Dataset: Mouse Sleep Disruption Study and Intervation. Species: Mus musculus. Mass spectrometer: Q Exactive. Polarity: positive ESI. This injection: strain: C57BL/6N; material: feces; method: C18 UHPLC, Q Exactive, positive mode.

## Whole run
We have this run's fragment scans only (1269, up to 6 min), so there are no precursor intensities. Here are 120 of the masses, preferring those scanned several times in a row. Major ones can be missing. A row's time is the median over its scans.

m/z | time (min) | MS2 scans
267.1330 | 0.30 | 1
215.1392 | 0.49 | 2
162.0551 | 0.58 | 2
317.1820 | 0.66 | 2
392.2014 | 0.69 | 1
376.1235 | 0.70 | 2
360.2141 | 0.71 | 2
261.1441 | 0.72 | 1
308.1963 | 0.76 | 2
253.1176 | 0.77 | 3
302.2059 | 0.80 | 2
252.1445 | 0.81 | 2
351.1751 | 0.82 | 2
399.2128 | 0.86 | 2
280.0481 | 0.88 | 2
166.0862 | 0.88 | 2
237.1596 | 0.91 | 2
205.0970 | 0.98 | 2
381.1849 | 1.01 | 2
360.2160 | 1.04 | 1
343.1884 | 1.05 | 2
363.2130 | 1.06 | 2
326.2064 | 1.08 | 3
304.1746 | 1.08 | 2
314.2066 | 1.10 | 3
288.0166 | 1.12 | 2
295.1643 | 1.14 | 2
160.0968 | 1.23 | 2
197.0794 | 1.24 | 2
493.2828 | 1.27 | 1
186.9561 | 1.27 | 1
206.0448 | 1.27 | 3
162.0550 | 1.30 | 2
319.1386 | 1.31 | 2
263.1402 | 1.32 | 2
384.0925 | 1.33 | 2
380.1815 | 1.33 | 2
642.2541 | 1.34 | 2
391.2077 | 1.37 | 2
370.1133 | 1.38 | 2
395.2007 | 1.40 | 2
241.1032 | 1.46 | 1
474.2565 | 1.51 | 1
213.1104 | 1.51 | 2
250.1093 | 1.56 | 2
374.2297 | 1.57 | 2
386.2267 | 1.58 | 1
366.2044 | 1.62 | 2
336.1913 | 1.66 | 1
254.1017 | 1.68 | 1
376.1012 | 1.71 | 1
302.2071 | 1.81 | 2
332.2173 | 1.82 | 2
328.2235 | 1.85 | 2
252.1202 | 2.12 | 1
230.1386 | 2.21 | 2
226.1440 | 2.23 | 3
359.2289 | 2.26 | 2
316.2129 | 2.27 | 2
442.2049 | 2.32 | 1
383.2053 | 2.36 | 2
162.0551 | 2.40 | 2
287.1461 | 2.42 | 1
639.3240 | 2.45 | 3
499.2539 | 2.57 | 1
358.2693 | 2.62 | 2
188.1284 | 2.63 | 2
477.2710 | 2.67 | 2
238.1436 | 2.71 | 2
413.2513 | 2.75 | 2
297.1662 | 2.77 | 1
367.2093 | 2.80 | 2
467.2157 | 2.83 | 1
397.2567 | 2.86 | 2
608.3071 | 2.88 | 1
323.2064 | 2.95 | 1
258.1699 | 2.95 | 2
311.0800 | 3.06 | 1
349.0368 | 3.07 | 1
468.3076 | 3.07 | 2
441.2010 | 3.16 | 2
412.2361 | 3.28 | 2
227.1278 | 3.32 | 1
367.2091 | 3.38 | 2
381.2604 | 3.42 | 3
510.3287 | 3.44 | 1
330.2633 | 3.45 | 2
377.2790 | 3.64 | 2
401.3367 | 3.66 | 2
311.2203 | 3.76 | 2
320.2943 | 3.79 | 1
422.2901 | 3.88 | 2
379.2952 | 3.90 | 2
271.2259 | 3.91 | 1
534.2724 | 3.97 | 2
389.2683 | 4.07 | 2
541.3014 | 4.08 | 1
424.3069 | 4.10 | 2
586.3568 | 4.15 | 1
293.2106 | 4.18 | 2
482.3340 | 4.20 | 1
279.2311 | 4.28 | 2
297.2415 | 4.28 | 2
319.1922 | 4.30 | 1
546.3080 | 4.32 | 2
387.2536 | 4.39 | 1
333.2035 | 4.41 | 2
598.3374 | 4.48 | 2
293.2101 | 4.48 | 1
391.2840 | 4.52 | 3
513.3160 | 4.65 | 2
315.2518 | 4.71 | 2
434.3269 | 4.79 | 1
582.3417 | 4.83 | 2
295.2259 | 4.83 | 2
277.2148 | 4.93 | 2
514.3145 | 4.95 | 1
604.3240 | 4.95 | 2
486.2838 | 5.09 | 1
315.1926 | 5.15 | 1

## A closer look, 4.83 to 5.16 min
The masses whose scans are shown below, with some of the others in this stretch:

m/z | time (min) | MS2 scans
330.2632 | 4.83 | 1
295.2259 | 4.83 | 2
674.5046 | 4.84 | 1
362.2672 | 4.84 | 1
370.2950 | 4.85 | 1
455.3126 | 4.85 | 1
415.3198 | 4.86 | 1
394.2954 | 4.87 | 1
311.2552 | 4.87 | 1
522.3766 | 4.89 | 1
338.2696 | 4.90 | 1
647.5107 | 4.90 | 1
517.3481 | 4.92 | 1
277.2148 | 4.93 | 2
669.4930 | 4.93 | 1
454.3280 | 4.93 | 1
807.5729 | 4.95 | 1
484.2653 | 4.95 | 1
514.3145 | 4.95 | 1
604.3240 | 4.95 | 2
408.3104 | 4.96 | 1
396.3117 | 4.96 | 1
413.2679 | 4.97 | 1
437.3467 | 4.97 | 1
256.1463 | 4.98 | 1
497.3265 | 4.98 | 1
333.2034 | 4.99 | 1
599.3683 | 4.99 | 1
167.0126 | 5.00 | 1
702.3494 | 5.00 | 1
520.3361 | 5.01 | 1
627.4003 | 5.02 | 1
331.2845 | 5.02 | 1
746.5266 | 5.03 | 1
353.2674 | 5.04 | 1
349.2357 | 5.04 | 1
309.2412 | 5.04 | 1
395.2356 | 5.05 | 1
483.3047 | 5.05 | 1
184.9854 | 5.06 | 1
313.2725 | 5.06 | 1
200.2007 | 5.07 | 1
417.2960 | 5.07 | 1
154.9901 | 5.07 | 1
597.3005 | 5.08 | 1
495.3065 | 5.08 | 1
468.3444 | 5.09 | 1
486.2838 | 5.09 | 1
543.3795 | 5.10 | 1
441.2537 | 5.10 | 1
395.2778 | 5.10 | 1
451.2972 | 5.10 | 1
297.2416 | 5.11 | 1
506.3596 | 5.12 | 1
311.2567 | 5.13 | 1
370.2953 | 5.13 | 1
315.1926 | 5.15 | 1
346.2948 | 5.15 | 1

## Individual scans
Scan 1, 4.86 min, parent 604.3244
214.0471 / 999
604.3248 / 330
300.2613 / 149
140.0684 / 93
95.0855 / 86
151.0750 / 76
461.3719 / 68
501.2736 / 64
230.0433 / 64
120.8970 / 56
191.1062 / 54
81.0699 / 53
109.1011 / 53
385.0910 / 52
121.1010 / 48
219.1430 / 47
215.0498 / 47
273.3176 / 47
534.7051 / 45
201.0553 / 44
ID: Best ion formula, uncertain: C34H47NNaO7+. This scan alone may not settle the call.
Assigned peaks: 604.3248 precursor; 214.0471 C10H9NNaO3+; 201.0553 C12H9O3+; 191.1062 C12H15O2+; 151.0750 C9H11O2+; 140.0684 C5H11NNaO2+; 121.1010 C9H13+; 109.1011 C8H13+; 95.0855 C7H11+; 81.0699 C6H9+
Possible structures for C34H47NO7 [M+Na]+ (probability): CC(CCC(=O)O)C1CCC2C3C(O)CC4CC(OC(=O)CC5C(=O)Nc6ccccc65)CCC4(C)C3CC(O)C12C (in silico) (0.12); something else (0.88)

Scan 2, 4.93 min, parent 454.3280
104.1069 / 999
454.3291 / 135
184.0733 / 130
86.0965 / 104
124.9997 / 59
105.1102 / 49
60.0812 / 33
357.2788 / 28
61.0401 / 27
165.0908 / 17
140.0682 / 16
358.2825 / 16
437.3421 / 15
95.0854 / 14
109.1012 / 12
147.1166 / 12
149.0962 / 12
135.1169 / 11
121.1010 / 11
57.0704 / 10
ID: Probably LPC O-14:0, C22H48NO6P, as [M+H]+.
Assigned peaks: 454.3291 precursor; 184.0733 C5H15NO4P+; 124.9997 C2H6O4P+; 104.1069 C5H14NO+; 86.0965 C5H12N+

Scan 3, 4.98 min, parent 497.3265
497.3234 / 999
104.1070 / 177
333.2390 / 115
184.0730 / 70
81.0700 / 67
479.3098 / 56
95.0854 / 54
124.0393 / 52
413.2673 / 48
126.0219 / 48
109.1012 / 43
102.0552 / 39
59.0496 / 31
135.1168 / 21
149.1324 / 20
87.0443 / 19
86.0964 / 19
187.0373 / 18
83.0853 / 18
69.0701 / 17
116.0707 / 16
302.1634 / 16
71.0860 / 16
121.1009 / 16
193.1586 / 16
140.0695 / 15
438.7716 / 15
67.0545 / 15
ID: By mass alone: 149.1324 C11H17+, 135.1168 C10H15+, 121.1009 C9H13+, 116.0707 C5H10NO2+, 109.1012 C8H13+, 104.1070 C5H14NO+, 102.0552 C4H8NO2+, 95.0854 C7H11+, 87.0443 C4H7O2+, 86.0964 C5H12N+, 83.0853 C6H11+, 81.0700 C6H9+, 71.0860 C5H11+, 69.0701 C5H9+, 67.0545 C5H7+, 59.0496 C3H7O+. Commonly read as 104.1070 (choline), though other structures fit.

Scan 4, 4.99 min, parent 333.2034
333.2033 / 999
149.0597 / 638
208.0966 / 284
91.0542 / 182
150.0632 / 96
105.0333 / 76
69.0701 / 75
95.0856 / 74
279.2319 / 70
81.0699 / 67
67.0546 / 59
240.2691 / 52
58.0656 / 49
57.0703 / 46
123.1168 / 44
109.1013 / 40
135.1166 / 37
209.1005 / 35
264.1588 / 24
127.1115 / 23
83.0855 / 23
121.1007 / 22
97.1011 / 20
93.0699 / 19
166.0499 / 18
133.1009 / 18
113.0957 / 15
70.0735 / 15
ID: Best ion formula, uncertain: C18H30NaO4+.
Assigned peaks: 333.2033 precursor; 149.0597 C9H9O2+; 135.1166 C10H15+; 123.1168 C9H15+; 109.1013 C8H13+; 105.0333 C7H5O+; 95.0856 C7H11+; 91.0542 C7H7+; 81.0699 C6H9+; 69.0701 C5H9+; 67.0546 C5H7+; 57.0703 C4H9+

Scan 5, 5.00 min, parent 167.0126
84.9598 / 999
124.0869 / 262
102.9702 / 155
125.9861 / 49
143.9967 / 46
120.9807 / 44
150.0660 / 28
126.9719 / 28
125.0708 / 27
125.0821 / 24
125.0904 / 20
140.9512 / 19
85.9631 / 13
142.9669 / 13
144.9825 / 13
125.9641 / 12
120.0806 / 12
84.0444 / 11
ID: Likely calcium adduct ion: CaC5H7N2O2+.

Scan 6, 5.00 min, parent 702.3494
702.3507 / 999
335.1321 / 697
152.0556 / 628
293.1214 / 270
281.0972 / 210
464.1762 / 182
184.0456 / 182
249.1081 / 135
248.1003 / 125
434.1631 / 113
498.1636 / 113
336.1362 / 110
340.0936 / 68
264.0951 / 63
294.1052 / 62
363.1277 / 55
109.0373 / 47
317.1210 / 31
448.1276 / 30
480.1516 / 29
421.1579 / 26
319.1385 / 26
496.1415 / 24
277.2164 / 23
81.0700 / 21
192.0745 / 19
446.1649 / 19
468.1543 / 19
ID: Likely formula C33H53N5O8S ([M+Na]+, ion C33H53N5NaO8S+).
Assigned peaks: 702.3507 precursor; 109.0373 C3H6N2NaO+

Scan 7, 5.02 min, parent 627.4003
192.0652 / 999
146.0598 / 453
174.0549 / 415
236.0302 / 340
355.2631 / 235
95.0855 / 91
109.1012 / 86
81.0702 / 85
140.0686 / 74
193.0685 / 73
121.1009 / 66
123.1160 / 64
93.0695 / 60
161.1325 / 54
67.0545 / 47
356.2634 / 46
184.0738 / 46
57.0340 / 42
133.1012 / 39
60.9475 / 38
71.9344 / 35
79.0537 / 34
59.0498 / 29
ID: By mass alone: 161.1325 C12H17+, 121.1009 C9H13+, 109.1012 C8H13+, 95.0855 C7H11+, 93.0695 C7H9+, 81.0702 C6H9+.

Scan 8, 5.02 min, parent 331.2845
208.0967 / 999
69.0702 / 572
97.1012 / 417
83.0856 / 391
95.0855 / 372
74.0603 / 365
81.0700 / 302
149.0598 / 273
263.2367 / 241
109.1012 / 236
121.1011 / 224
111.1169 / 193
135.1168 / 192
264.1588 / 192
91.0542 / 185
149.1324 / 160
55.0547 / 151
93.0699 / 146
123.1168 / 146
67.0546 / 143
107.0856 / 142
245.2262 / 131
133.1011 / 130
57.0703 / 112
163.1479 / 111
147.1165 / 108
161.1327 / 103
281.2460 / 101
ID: Likely formula C19H38O4 ([M+H]+, ion C19H39O4+). Class: Fatty Acyls. This scan alone may not settle the call.
Assigned peaks: 281.2460 C18H33O2+; 263.2367 C18H31O+; 245.2262 C18H29+; 163.1479 C12H19+; 161.1327 C12H17+; 149.1324 C11H17+; 147.1165 C11H15+; 135.1168 C10H15+; 133.1011 C10H13+; 123.1168 C9H15+; 121.1011 C9H13+; 111.1169 C8H15+; 109.1012 C8H13+; 107.0856 C8H11+; 97.1012 C7H13+; 95.0855 C7H11+; 93.0699 C7H9+; 91.0542 C7H7+; 83.0856 C6H11+; 81.0700 C6H9+; 69.0702 C5H9+; 67.0546 C5H7+; 57.0703 C4H9+; 55.0547 C4H7+
Possible structures for C19H38O4 [M+H]+ (probability): methyl 9,18-dihydroxyoctadecanoate, COC(=O)CCCCCCCC(O)CCCCCCCCCO (0.12); methyl 10,18-dihydroxyoctadecanoate, COC(=O)CCCCCCCCC(O)CCCCCCCCO (0.12); methyl 9,10-dihydroxyoctadecanoate, CCCCCCCCC(O)C(O)CCCCCCCC(=O)OC (0.03); something else (0.73)

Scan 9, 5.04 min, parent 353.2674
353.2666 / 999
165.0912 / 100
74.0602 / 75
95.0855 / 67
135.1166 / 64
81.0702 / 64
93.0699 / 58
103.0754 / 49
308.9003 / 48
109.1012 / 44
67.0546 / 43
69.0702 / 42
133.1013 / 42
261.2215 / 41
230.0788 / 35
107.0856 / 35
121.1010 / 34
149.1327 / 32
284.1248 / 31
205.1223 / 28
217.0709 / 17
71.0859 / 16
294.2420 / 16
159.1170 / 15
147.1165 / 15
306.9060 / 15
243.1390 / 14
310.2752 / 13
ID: Appears at about the same time as scan 8, and the two masses fit one molecule, C19H38O4, as [M+H]+ there and [M+Na]+ here. That would make the ion C19H38NaO4+.
Assigned peaks: 353.2666 precursor; 261.2215 C18H29O+; 159.1170 C12H15+; 149.1327 C11H17+; 147.1165 C11H15+; 135.1166 C10H15+; 133.1013 C10H13+; 121.1010 C9H13+; 109.1012 C8H13+; 107.0856 C8H11+; 103.0754 C5H11O2+; 95.0855 C7H11+; 93.0699 C7H9+; 81.0702 C6H9+; 71.0859 C5H11+; 69.0702 C5H9+; 67.0546 C5H7+

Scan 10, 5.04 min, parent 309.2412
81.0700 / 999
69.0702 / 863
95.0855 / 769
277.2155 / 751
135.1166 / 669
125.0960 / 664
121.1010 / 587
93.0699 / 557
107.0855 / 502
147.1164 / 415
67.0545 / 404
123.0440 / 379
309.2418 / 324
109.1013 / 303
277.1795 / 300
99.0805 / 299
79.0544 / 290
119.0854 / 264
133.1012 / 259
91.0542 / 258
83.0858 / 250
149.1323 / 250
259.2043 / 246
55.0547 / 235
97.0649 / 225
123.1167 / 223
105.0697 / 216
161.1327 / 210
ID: Tentatively the lipid FA 18:3;O methyl ester (C19H32O3, [M+H]+).
Assigned peaks: 309.2418 precursor; 277.2155 C18H29O2+ (CH4O lost); 259.2043 C18H27O+; 161.1327 C12H17+; 149.1323 C11H17+; 147.1164 C11H15+; 135.1166 C10H15+; 133.1012 C10H13+; 125.0960 C8H13O+; 123.1167 C9H15+; 123.0440 C7H7O2+; 121.1010 C9H13+; 119.0854 C9H11+; 109.1013 C8H13+; 107.0855 C8H11+; 105.0697 C8H9+; 99.0805 C6H11O+; 97.0649 C6H9O+; 95.0855 C7H11+; 93.0699 C7H9+; 91.0542 C7H7+; 83.0858 C6H11+; 81.0700 C6H9+; 79.0544 C6H7+; 69.0702 C5H9+; 67.0545 C5H7+; 55.0547 C4H7+

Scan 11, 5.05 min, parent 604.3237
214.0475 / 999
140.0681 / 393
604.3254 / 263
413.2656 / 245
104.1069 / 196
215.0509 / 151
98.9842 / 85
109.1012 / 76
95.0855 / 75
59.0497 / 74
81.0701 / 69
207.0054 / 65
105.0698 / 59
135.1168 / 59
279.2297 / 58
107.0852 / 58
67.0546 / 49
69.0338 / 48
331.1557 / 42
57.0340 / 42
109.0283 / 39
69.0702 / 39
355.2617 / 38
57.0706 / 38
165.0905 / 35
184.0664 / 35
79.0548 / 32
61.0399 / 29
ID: Likely formula C34H47NO7 ([M+Na]+, ion C34H47NNaO7+). This scan alone may not settle the call.
Assigned peaks: 604.3254 precursor; 331.1557 C19H23O5+; 279.2297 C16H32NaO2+; 214.0475 C10H9NNaO3+; 140.0681 C5H11NNaO2+; 135.1168 C10H15+; 109.1012 C8H13+; 107.0852 C8H11+; 105.0698 C8H9+; 104.1069 C5H14NO+; 95.0855 C7H11+; 81.0701 C6H9+; 69.0338 C4H5O+; 67.0546 C5H7+; 59.0497 C3H7O+; 57.0340 C3H5O+
Possible structures for C34H47NO7 [M+Na]+ (probability): CC(CCC(=O)O)C1CCC2C3C(O)CC4CC(OC(=O)CC5C(=O)Nc6ccccc65)CCC4(C)C3CC(O)C12C (in silico) (0.14); something else (0.86)

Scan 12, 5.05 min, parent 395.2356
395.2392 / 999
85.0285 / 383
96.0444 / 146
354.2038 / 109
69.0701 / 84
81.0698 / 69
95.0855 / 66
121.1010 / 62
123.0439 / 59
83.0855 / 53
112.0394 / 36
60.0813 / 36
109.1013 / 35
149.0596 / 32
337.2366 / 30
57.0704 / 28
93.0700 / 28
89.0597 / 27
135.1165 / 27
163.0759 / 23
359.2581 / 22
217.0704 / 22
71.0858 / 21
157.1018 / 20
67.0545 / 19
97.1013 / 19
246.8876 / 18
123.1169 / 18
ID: Formula candidates: C21H35N2O3S+ 0.22. By mass alone: 157.1018 C12H13+, 135.1165 C10H15+, 121.1010 C9H13+, 112.0394 C5H6NO2+, 109.1013 C8H13+, 95.0855 C7H11+, 93.0700 C7H9+, 89.0597 C4H9O2+, 85.0285 C4H5O2+, 83.0855 C6H11+, 81.0698 C6H9+, 71.0858 C5H11+, 69.0701 C5H9+, 67.0545 C5H7+, 60.0813 C3H10N+, 57.0704 C4H9+. Commonly read as 85.0285 (the acylcarnitine marker), though other structures fit.

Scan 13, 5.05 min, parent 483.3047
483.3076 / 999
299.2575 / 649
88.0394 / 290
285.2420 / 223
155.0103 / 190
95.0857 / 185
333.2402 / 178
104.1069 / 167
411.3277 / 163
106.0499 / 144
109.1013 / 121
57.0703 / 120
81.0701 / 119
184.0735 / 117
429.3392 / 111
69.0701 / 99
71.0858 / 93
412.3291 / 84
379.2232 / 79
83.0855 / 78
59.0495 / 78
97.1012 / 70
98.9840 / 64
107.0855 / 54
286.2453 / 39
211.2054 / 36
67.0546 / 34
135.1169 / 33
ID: Best ion formula, uncertain: C28H44NaO5+. This scan alone may not settle the call.
Assigned peaks: 483.3076 precursor; 379.2232 C23H32NaO3+; 299.2575 C18H35O3+; 285.2420 C17H33O3+; 211.2054 C14H27O+; 135.1169 C10H15+; 109.1013 C8H13+; 107.0855 C8H11+; 97.1012 C7H13+; 95.0857 C7H11+; 83.0855 C6H11+; 81.0701 C6H9+; 71.0858 C5H11+; 69.0701 C5H9+; 67.0546 C5H7+; 59.0495 C3H7O+; 57.0703 C4H9+

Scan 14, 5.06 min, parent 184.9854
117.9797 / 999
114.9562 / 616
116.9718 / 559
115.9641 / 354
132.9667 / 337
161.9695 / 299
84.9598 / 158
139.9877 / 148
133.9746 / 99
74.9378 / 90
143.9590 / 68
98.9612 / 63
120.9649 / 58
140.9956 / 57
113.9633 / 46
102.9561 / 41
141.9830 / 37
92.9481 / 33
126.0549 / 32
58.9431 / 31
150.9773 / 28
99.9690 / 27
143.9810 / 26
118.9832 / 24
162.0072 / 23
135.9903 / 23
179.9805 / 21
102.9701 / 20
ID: Likely inorganic or metal-containing ion.

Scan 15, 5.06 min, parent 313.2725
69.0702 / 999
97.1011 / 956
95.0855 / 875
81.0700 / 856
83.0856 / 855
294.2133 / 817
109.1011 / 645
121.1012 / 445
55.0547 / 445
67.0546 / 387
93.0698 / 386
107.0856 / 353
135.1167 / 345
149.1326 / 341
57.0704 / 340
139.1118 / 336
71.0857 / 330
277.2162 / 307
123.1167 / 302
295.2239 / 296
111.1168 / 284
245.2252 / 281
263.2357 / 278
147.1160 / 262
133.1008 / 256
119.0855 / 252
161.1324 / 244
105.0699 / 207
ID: Appears at about the same time as scan 8, and the two masses fit one molecule, C19H38O4, as [M+H]+ there and [M+H-H2O]+ here. Going by this scan only: Tentatively the lipid FA 18:1;O methyl ester (C19H36O3, [M+H]+).
Assigned peaks: 263.2357 C18H31O+; 245.2252 C18H29+; 161.1324 C12H17+; 149.1326 C11H17+; 147.1160 C11H15+; 139.1118 C9H15O+; 135.1167 C10H15+; 133.1008 C10H13+; 123.1167 C9H15+; 121.1012 C9H13+; 119.0855 C9H11+; 111.1168 C8H15+; 109.1011 C8H13+; 107.0856 C8H11+; 105.0699 C8H9+; 97.1011 C7H13+; 95.0855 C7H11+; 93.0698 C7H9+; 83.0856 C6H11+; 81.0700 C6H9+; 71.0857 C5H11+; 69.0702 C5H9+; 67.0546 C5H7+; 57.0704 C4H9+; 55.0547 C4H7+

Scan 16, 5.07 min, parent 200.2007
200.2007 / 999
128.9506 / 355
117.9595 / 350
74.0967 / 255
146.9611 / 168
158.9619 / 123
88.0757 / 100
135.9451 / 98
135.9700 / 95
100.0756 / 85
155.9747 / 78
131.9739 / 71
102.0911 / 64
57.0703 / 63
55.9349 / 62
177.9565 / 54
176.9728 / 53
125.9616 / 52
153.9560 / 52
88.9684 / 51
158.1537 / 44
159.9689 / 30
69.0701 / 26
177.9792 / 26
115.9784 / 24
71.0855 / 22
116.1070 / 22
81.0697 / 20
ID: Ion formula C12H26NO+; adduct and structure open.

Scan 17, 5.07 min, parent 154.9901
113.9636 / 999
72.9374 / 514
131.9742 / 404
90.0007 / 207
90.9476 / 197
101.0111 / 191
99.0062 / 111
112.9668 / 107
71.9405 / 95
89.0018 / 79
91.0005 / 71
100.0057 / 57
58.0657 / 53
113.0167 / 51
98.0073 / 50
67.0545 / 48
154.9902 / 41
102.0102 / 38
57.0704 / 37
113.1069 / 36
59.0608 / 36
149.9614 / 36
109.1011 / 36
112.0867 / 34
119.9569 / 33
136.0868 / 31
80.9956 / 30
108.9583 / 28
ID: Likely iron adduct ion: FeC4H7N2O+.

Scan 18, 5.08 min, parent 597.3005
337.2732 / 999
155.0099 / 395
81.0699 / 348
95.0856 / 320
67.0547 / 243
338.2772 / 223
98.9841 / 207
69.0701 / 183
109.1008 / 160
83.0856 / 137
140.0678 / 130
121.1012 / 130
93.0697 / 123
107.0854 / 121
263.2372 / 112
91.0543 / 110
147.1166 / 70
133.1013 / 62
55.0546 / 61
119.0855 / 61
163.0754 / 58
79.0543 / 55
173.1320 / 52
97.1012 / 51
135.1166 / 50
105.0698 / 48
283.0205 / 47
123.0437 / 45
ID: Tentatively the lipid LPI 18:2 (C27H49O12P, [M+H]+).
Assigned peaks: 337.2732 C21H37O3+; 283.0205 C8H12O9P+; 263.2372 C18H31O+; 173.1320 C13H17+; 163.0754 C10H11O2+; 155.0099 C3H8O5P+; 147.1166 C11H15+; 135.1166 C10H15+; 133.1013 C10H13+; 123.0437 C7H7O2+; 121.1012 C9H13+; 119.0855 C9H11+; 109.1008 C8H13+; 107.0854 C8H11+; 105.0698 C8H9+; 98.9841 H4O4P+; 97.1012 C7H13+; 95.0856 C7H11+; 93.0697 C7H9+; 91.0543 C7H7+; 83.0856 C6H11+; 81.0699 C6H9+; 79.0543 C6H7+; 69.0701 C5H9+; 67.0547 C5H7+; 55.0546 C4H7+

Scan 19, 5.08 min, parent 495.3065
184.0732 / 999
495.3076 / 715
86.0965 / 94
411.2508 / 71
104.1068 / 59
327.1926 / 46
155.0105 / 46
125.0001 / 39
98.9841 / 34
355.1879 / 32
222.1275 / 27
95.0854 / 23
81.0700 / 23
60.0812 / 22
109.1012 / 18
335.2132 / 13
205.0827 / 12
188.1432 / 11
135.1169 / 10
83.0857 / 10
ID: By mass alone: 104.1068 C5H14NO+, 86.0965 C5H12N+.

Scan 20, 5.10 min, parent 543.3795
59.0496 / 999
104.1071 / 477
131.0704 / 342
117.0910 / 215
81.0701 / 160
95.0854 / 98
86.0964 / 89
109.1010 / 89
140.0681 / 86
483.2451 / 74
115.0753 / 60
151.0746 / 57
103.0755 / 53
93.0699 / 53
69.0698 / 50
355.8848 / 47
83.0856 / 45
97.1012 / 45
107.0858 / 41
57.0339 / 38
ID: Formula candidates: C32H51N2O5+ 0.22. By mass alone: 109.1010 C8H13+, 104.1071 C5H14NO+, 95.0854 C7H11+, 93.0699 C7H9+, 86.0964 C5H12N+, 81.0701 C6H9+, 69.0698 C5H9+, 59.0496 C3H7O+. Commonly read as 104.1071 (choline), though other structures fit.

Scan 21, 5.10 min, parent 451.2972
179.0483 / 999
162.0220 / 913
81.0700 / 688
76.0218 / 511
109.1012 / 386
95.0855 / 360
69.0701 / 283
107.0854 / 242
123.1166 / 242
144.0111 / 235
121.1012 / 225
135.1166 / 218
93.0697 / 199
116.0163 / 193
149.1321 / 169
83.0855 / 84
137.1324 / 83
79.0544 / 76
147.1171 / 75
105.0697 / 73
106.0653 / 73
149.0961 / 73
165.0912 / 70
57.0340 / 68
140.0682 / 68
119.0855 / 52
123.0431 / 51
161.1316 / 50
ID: Likely formula C25H42N2O3S ([M+H]+, ion C25H43N2O3S+). Class: Carboxylic acids and derivatives.
Assigned peaks: 165.0912 C10H13O2+; 162.0220 C5H8NO3S+; 161.1316 C12H17+; 149.1321 C11H17+; 149.0961 C10H13O+; 147.1171 C11H15+; 144.0111 C5H6NO2S+; 137.1324 C10H17+; 135.1166 C10H15+; 123.1166 C9H15+; 123.0431 C7H7O2+; 121.1012 C9H13+; 119.0855 C9H11+; 116.0163 C4H6NOS+; 109.1012 C8H13+; 107.0854 C8H11+; 106.0653 C7H8N+; 105.0697 C8H9+; 95.0855 C7H11+; 93.0697 C7H9+; 83.0855 C6H11+; 81.0700 C6H9+; 79.0544 C6H7+; 76.0218 C2H6NS+; 69.0701 C5H9+; 57.0340 C3H5O+
Possible structures for C25H42N2O3S [M+H]+ (probability): S-[(2E,6E,10E)-geranylgeranyl]-cysteinylglycine, CC(C)=CCCC(C)=CCCC(C)=CCCC(C)=CCSCC(N)C(=O)NCC(=O)O (0.47); something else (0.53)

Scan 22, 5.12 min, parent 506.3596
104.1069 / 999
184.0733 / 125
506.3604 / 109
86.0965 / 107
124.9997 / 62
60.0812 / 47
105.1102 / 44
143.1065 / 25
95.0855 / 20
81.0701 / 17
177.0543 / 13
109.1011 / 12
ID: Probably LPC O-18:2, C26H52NO6P, as [M+H]+.
Assigned peaks: 506.3604 precursor; 184.0733 C5H15NO4P+; 124.9997 C2H6O4P+; 104.1069 C5H14NO+; 86.0965 C5H12N+; 60.0812 C3H10N+

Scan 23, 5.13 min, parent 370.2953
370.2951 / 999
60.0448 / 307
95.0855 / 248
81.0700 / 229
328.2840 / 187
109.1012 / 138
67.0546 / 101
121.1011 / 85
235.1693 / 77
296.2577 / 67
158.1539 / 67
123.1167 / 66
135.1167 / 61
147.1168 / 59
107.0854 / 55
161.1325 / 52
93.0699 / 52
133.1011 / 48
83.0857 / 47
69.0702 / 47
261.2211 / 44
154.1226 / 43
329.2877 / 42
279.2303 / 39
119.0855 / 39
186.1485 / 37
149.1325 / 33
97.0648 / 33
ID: Best ion formula, uncertain: C21H40NO4+.
Assigned peaks: 370.2951 precursor; 328.2840 C19H38NO3+ (C2H2O lost); 296.2577 C18H34NO2+ (C3H6O2 lost); 279.2303 C18H31O2+ (C3H9NO2 lost); 261.2211 C18H29O+; 186.1485 C10H20NO2+; 161.1325 C12H17+; 158.1539 C9H20NO+; 154.1226 C9H16NO+; 149.1325 C11H17+; 147.1168 C11H15+; 135.1167 C10H15+; 133.1011 C10H13+; 123.1167 C9H15+; 121.1011 C9H13+; 119.0855 C9H11+; 109.1012 C8H13+; 107.0854 C8H11+; 97.0648 C6H9O+; 95.0855 C7H11+; 93.0699 C7H9+; 83.0857 C6H11+; 81.0700 C6H9+; 69.0702 C5H9+; 67.0546 C5H7+; 60.0448 C2H6NO+

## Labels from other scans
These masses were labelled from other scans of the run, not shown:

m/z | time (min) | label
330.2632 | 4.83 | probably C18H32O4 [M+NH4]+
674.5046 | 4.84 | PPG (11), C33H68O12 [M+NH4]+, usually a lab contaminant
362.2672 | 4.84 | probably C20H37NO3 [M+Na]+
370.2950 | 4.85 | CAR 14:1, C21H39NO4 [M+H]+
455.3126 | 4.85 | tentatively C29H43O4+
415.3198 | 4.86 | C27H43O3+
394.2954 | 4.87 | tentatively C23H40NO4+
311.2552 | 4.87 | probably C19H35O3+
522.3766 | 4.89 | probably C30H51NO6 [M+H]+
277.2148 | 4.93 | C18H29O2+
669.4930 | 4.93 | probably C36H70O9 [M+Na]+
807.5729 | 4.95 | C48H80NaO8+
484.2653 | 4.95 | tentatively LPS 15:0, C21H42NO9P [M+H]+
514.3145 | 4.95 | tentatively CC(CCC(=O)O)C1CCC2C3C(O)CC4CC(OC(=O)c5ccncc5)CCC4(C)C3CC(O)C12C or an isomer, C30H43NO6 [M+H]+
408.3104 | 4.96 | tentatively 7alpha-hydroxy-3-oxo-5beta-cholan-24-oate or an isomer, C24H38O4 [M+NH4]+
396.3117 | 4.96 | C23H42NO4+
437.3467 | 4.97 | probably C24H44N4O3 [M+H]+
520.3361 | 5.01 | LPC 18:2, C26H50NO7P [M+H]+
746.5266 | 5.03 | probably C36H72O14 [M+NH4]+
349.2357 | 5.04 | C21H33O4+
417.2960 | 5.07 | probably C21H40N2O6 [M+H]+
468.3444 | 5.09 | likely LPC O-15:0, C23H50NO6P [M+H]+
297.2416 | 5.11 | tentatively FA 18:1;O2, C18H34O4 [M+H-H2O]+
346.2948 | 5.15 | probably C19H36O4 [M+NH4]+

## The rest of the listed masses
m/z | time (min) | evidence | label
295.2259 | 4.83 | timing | probably [M+H-H2O]+ of the molecule that gives 330.2632 (C18H32O4)
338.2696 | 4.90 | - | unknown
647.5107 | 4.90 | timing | probably [M+H]+ of the molecule that gives 669.4930 (C36H70O9)
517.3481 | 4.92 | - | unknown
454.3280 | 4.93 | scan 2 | likely LPC O-14:0, C22H48NO6P [M+H]+
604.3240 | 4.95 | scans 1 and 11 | probably C34H47NO7 [M+Na]+
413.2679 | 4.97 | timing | probably [M+Na]+ of the molecule that gives 408.3104 (tentatively 7alpha-hydroxy-3-oxo-5beta-cholan-24-oate or an isomer)
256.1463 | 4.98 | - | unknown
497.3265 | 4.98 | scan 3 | unknown
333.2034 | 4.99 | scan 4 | tentatively C18H30NaO4+
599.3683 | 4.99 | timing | probably [M+NH4]+ of the molecule that gives 604.3240 (C34H47NO7)
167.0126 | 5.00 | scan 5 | probably a calcium adduct ion
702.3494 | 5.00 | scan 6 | probably C33H53N5O8S [M+Na]+
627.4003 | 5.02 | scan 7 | unknown
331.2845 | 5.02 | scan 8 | probably C19H38O4 [M+H]+
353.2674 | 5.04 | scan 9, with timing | probably [M+Na]+ of the molecule that gives 331.2845 (C19H38O4)
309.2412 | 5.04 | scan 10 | tentatively FA 18:3;O methyl ester, C19H32O3 [M+H]+
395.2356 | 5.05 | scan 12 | unknown
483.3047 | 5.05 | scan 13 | tentatively C28H44NaO5+
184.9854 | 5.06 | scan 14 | probably an inorganic or metal-containing ion
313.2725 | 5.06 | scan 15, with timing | tentatively FA 18:1;O methyl ester, C19H36O3 [M+H]+, though it may just be [M+H-H2O]+ of the molecule that gives 331.2845 (C19H38O4)
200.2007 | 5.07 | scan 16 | probably C12H26NO+
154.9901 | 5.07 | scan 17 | probably an iron adduct ion
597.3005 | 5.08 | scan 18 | tentatively LPI 18:2, C27H49O12P [M+H]+
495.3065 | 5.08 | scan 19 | unknown
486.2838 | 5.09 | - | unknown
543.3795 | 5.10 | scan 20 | unknown
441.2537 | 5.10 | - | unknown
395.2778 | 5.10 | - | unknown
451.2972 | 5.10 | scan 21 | probably C25H42N2O3S [M+H]+
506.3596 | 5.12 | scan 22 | likely LPC O-18:2, C26H52NO6P [M+H]+
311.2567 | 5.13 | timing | probably [M+H-H2O]+ of the molecule that gives 346.2948 (C19H36O4)
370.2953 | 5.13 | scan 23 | tentatively C21H40NO4+
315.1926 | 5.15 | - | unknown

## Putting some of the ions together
- At 4.83 min, 2 masses probably come from one molecule, C18H32O4: 330.2632 [M+NH4]+ and 295.2259 [M+H-H2O]+.
- At 4.93 min, 2 masses probably come from one molecule, C36H70O9: 669.4930 [M+Na]+ and 647.5107 [M+H]+.
- At 4.95 min, 2 masses probably come from one molecule, C34H47NO7: 604.3240 [M+Na]+ and 599.3683 [M+NH4]+.
- At 4.96 min, 2 masses probably come from one molecule, tentatively 7alpha-hydroxy-3-oxo-5beta-cholan-24-oate or an isomer (C24H38O4): 408.3104 [M+NH4]+ and 413.2679 [M+Na]+.
- At 5.02 min, 2 masses probably come from one molecule, C19H38O4: 331.2845 [M+H]+ and 353.2674 [M+Na]+.
- At 5.15 min, 2 masses probably come from one molecule, C19H36O4: 346.2948 [M+NH4]+ and 311.2567 [M+H-H2O]+.